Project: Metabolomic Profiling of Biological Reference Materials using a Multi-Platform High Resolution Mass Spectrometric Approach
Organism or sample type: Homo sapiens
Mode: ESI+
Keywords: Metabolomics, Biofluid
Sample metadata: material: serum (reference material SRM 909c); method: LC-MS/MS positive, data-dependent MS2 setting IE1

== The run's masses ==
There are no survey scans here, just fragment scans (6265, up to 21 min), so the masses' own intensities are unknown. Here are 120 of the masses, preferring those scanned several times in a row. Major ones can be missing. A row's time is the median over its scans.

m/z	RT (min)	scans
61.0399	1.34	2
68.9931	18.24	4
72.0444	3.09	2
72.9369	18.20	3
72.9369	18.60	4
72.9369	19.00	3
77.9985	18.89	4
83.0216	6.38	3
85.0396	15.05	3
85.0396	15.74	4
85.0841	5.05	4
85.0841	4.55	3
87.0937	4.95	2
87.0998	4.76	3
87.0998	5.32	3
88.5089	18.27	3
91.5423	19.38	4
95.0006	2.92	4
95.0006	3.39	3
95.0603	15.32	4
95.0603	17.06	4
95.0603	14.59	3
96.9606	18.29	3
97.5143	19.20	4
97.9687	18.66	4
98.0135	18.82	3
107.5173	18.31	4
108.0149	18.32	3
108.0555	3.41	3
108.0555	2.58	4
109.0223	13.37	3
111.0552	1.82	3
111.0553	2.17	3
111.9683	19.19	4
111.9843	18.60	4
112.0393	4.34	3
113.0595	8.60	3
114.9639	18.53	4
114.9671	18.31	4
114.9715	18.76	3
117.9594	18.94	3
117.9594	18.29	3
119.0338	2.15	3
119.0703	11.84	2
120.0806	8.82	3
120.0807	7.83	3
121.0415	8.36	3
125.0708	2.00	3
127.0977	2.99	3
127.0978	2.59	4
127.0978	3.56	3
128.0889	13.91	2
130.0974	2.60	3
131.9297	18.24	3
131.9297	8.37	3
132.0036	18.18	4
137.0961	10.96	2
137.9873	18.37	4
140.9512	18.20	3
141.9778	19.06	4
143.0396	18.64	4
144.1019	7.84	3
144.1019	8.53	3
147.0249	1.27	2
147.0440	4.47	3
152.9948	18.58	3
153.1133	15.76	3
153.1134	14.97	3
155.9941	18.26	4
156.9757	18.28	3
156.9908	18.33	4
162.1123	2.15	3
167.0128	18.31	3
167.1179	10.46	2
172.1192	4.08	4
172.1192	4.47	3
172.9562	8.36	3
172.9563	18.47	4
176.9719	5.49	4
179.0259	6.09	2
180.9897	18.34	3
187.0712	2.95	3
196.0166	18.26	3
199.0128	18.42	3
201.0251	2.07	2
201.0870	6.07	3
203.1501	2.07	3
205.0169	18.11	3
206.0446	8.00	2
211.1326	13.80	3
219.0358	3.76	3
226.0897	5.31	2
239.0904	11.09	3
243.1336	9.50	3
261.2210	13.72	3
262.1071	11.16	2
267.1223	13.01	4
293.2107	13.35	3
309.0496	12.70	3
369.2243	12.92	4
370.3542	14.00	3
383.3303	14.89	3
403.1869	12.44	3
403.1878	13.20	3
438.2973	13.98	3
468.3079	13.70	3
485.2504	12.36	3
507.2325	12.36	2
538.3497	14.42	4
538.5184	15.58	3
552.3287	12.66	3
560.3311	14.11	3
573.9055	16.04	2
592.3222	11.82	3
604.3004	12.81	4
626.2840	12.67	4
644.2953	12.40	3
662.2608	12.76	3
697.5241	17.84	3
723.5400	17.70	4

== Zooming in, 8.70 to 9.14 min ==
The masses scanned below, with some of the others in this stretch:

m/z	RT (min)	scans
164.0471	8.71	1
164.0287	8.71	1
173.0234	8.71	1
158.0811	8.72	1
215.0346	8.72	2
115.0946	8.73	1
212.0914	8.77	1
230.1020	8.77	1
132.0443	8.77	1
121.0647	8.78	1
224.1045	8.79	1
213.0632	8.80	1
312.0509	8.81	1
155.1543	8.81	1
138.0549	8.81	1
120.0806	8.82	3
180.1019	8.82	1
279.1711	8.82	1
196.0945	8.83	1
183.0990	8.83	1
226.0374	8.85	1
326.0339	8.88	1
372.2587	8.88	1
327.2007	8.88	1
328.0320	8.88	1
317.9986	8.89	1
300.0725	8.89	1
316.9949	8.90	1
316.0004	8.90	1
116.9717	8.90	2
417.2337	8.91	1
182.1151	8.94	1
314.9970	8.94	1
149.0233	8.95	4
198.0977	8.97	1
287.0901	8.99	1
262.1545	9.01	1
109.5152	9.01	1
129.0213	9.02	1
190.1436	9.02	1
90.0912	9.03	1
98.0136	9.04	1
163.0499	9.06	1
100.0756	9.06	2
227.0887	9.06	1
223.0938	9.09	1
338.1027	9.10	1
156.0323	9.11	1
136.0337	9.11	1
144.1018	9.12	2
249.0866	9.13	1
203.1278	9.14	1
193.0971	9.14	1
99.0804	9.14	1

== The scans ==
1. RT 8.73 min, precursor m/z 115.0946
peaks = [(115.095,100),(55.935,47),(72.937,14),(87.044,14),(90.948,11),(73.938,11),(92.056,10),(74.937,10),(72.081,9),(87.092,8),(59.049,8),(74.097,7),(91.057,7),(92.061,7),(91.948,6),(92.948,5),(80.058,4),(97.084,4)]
Ion formula C6H12NO+; adduct and structure open. The selected precursor is its M+1 isotope peak.

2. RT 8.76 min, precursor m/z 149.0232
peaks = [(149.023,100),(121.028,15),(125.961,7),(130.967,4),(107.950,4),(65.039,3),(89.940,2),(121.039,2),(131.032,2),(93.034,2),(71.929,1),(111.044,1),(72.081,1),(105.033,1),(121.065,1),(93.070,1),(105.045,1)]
Likely inorganic or metal-containing ion.

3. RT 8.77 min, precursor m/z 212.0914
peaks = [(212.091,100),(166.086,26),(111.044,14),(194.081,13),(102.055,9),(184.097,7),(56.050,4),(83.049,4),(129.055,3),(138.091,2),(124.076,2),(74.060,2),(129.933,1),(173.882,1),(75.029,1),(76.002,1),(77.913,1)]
Ion formula C10H14NO4+; adduct and structure open.

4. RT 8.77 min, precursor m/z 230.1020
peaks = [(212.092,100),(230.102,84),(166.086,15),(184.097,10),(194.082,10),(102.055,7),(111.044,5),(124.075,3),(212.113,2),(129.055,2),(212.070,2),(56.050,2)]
Fragment formulas: 212.092 C10H14NO4+, 194.082 C10H12NO3+, 184.097 C9H14NO3+, 166.086 C9H12NO2+. Likely formula C10H15NO5 ([M+H]+, ion C10H16NO5+).

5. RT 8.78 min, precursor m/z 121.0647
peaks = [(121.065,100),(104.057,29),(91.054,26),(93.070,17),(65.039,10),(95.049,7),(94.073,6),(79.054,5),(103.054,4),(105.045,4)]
Peaks explained: 95.049 C6H7O+, 93.070 C7H9+, 91.054 C7H7+, 65.039 C5H5+. Ion formula C8H9O+; adduct and structure open.

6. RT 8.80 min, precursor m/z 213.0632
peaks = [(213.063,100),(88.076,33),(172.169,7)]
Ion formula C10H10N2NaO2+; adduct and structure open. Another ion of the same compound would help confirm this.

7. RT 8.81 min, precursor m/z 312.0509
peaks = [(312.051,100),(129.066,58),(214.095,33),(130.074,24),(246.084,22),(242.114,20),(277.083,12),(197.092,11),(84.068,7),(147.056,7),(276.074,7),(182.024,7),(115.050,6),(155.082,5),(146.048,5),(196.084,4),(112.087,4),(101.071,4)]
Ion formula probably C11H15NNaO6S+. Another ion of the same compound would help confirm this. Some main peaks are unassigned, so the spectrum may be mixed.

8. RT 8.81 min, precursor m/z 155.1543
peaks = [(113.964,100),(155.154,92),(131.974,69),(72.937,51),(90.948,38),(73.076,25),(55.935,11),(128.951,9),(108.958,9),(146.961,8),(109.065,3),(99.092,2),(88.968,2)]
Ion formula probably C9H19N2+. The call may need more than this one scan. Some main peaks are unassigned, so the spectrum may be mixed.

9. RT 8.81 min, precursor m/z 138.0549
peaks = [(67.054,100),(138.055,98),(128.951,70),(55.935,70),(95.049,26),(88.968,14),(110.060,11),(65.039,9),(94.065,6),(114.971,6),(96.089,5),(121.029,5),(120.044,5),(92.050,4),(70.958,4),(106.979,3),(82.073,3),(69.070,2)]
Ion formula C7H8NO2+; adduct and structure open. A better scan would help confirm this.

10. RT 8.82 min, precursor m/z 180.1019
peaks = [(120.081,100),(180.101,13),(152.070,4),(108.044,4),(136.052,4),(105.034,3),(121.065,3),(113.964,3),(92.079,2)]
Peaks explained: 152.070 C8H10NO2+, 120.081 C8H10N+. Likely formula C10H13NO2 ([M+H]+, ion C10H14NO2+).
Candidates for C10H13NO2 [M+H]+, with the chance of each: N-[4-(2-hydroxyethyl)phenyl]acetamide, CC(=O)Nc1ccc(CCO)cc1: 6%; Methyl l-phenylalaninate, COC(=O)C(N)Cc1ccccc1: 4%; none of these: 90%

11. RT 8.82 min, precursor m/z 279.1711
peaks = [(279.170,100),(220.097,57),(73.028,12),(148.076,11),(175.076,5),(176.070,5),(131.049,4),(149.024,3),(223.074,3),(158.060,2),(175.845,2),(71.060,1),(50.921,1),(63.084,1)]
Candidate ion formulas, none certain: C15H23N2O3+, score 0.33. Low-mass fragments fit 73.028 C3H5O2+.

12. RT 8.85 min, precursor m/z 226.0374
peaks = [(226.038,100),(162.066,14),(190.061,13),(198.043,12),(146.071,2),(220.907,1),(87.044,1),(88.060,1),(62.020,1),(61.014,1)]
Fragment formulas: 198.043 C8H9ClN3O+, 190.061 C9H8N3O2+, 162.066 C8H8N3O+, 146.071 C8H8N3+, 87.044 C4H7O2+. Likely formula C9H8ClN3O2 ([M+H]+, ion C9H9ClN3O2+).

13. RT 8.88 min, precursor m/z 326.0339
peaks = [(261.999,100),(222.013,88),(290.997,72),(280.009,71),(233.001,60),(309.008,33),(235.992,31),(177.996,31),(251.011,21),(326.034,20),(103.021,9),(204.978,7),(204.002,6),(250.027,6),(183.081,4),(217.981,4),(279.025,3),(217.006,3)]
Likely metal adduct ion.

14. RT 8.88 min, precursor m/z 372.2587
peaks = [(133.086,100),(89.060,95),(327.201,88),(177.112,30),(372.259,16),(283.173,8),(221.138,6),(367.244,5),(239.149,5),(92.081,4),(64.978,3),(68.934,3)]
Fragment formulas: 327.201 C14H31O8+, 133.086 C6H13O3+, 89.060 C4H9O2+. Likely formula C16H34O8 ([M+NH4]+, ion C16H38NO8+). Likely class: Organooxygen compounds.
Candidates for C16H34O8 [M+NH4]+, with the chance of each: CCOCCOCCOCCOCCOCCOCCOCCO: 20%; none of these: 80%

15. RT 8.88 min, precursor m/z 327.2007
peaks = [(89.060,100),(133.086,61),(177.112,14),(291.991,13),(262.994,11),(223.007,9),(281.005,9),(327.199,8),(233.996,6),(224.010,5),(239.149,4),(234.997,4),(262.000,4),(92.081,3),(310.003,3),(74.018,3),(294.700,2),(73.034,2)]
C14H30O8, seen as [M+H]+; assigned to heptaethylene glycol, OCCOCCOCCOCCOCCOCCOCCO. Likely class: Organooxygen compounds. A better scan would help confirm this.
Candidates for C14H30O8 [M+H]+, with the chance of each: heptaethylene glycol, OCCOCCOCCOCCOCCOCCOCCO: 92%; none of these: 8%

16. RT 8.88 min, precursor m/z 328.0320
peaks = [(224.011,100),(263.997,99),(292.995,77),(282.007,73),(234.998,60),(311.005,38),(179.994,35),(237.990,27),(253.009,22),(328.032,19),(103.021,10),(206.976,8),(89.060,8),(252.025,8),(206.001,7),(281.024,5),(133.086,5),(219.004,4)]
Neutral losses: NH3 to 311.005, H2O + NH3 to 292.995. Low-mass fragments fit 89.060 C4H9O2+.

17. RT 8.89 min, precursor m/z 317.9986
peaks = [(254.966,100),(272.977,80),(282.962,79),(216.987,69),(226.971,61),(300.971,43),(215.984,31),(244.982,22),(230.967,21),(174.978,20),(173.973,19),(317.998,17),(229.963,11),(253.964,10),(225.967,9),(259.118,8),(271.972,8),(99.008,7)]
Likely inorganic or metal-containing ion.

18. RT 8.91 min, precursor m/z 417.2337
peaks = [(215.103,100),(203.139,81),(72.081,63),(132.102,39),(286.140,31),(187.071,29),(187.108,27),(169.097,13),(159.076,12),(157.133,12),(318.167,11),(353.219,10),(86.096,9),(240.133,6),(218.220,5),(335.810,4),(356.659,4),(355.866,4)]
Likely formula C18H32N4O7 ([M+H]+, ion C18H33N4O7+). Likely class: Polypeptides.
Candidates for C18H32N4O7 [M+H]+, with the chance of each: CCC(C)C(NC(=O)C(C)NC(=O)C(CC(=O)O)NC(=O)C(N)C(C)C)C(=O)O (in silico): 6%; CC(C)CC(NC(=O)C(C)NC(=O)C(CC(=O)O)NC(=O)C(N)C(C)C)C(=O)O (in silico): 6%; none of these: 88%

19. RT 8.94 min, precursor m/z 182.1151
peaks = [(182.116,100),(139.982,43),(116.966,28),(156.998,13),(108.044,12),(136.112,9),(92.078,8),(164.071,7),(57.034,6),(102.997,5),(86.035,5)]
Ion formula probably C8H17NNaO2+. Another ion of the same compound would help confirm this.

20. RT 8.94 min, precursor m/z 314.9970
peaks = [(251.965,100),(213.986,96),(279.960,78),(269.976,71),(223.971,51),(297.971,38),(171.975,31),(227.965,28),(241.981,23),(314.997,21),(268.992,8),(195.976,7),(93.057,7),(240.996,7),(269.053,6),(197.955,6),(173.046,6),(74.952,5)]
Assigned product ions: 297.971 C11H9BrNO4+, 279.960 C11H7BrNO3+, 269.976 C10H9BrNO3+, 251.965 C10H7BrNO2+, 223.971 C9H7BrNO+, 213.986 C8H9BrNO+. Likely formula C11H11BrN2O4 ([M+H]+, ion C11H12BrN2O4+).
Candidates for C11H11BrN2O4 [M+H]+, with the chance of each: NC(CC(=O)c1ccc(Br)cc1NC=O)C(=O)O (in silico): 12%; NC(CC(=O)c1cc(Br)ccc1NC=O)C(=O)O (in silico): 3%; none of these: 85%

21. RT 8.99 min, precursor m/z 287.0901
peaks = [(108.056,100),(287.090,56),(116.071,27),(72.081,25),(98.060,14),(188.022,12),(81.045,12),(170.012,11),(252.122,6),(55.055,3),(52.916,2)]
Candidate ion formulas, none certain: C11H16ClN4O3+, score 0.10. Low-mass fragments fit 116.071 C5H10NO2+, 108.056 C5H6N3+, 98.060 C5H8NO+, 81.045 C4H5N2+, 72.081 C4H10N+.

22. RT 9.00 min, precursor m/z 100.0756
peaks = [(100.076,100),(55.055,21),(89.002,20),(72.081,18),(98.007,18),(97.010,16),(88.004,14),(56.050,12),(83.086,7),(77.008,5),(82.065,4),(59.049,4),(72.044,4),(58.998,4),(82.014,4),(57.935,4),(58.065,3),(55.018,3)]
Ion formula C5H10NO+; adduct and structure open.

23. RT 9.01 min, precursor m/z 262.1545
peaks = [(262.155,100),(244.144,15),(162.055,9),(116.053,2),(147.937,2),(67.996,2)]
Likely formula C14H19N3O2 ([M+H]+, ion C14H20N3O2+).

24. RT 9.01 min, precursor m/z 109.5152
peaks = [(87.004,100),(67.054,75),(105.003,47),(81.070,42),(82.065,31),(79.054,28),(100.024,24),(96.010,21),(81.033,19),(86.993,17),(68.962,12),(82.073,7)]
No confident match or formula.

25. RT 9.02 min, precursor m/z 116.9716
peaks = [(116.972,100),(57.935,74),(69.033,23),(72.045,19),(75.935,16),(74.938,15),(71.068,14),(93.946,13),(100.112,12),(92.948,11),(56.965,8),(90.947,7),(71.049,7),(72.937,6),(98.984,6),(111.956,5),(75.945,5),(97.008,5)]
Likely inorganic or metal-containing ion.

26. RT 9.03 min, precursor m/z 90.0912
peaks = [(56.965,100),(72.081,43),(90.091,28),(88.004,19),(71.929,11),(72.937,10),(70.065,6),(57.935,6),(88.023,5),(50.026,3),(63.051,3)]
Ion formula probably C4H12NO+. May be an in-source fragment. Some main peaks are unassigned, so the spectrum may be mixed.

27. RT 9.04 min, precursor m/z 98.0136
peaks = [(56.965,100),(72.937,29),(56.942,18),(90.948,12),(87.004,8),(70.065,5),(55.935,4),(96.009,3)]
Likely inorganic or metal-containing ion.

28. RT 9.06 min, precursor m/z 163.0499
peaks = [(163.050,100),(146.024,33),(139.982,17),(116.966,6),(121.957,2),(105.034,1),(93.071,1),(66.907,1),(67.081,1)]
[M+H]+ of C8H6N2O2; best candidate, uncertain: Benzoyleneurea, Oc1nc(O)c2ccccc2n1. Likely class: Diazanaphthalenes.
Candidates for C8H6N2O2 [M+H]+, with the chance of each: Benzoyleneurea, Oc1nc(O)c2ccccc2n1: 67%; none of these: 33%

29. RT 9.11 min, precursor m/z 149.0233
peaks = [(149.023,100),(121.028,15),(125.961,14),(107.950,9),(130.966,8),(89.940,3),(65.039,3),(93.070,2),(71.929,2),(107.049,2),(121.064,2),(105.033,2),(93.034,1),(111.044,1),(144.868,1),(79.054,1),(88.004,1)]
Likely inorganic or metal-containing ion.

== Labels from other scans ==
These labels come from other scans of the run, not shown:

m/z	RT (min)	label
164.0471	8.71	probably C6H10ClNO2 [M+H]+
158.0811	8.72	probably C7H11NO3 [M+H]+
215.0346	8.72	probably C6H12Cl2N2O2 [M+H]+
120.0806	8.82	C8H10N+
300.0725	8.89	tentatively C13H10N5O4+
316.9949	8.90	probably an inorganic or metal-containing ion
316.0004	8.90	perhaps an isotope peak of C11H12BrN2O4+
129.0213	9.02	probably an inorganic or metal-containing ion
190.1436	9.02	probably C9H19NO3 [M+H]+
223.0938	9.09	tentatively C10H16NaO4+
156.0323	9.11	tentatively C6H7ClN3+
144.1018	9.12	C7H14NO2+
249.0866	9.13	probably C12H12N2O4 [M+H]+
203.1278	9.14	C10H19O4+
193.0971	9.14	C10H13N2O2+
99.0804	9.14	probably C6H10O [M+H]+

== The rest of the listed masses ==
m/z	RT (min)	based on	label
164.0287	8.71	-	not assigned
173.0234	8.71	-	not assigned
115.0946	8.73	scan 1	perhaps an isotope peak of C6H12NO+
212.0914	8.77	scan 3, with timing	probably [M+H-H2O]+ of the molecule that gives 230.1020 (C10H15NO5)
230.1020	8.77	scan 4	probably C10H15NO5 [M+H]+
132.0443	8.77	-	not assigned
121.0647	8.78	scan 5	C8H9O+
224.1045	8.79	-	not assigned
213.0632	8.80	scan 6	probably C10H10N2NaO2+
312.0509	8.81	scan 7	tentatively C11H15NNaO6S+ (the spectrum may be mixed)
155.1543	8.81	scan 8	tentatively C9H19N2+ (the spectrum may be mixed)
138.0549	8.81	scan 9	probably C7H8NO2+
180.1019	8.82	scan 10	probably C10H13NO2 [M+H]+
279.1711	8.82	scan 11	not assigned
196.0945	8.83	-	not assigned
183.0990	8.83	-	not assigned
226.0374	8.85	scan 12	probably C9H8ClN3O2 [M+H]+
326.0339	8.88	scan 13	probably a metal adduct ion
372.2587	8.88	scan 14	probably C16H34O8 [M+NH4]+
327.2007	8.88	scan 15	likely heptaethylene glycol, C14H30O8 [M+H]+, usually a lab contaminant
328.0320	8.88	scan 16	not assigned
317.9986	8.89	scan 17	probably an inorganic or metal-containing ion
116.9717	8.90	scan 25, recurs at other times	probably an inorganic or metal-containing ion (perhaps background, or a peak's tail)
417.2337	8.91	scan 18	probably C18H32N4O7 [M+H]+
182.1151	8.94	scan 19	tentatively C8H17NNaO2+
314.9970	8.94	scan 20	probably C11H11BrN2O4 [M+H]+
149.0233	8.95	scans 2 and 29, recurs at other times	probably an inorganic or metal-containing ion (perhaps background, or a peak's tail)
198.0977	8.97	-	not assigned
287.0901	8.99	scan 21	not assigned
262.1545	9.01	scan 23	probably C14H19N3O2 [M+H]+
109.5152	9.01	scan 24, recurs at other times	not assigned (perhaps background, or a peak's tail)
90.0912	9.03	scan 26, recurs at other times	tentatively C4H12NO+ (the spectrum may be mixed) (perhaps background, or a peak's tail)
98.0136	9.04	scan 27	probably an inorganic or metal-containing ion
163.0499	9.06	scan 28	tentatively Benzoyleneurea, C8H6N2O2 [M+H]+
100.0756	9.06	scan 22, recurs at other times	probably C5H10NO+ (perhaps background, or a peak's tail)
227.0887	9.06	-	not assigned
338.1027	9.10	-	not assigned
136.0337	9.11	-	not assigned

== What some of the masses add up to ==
- At 8.77 min, 2 masses probably come from one molecule, C10H15NO5: 230.1020 [M+H]+ and 212.0914 [M+H-H2O]+.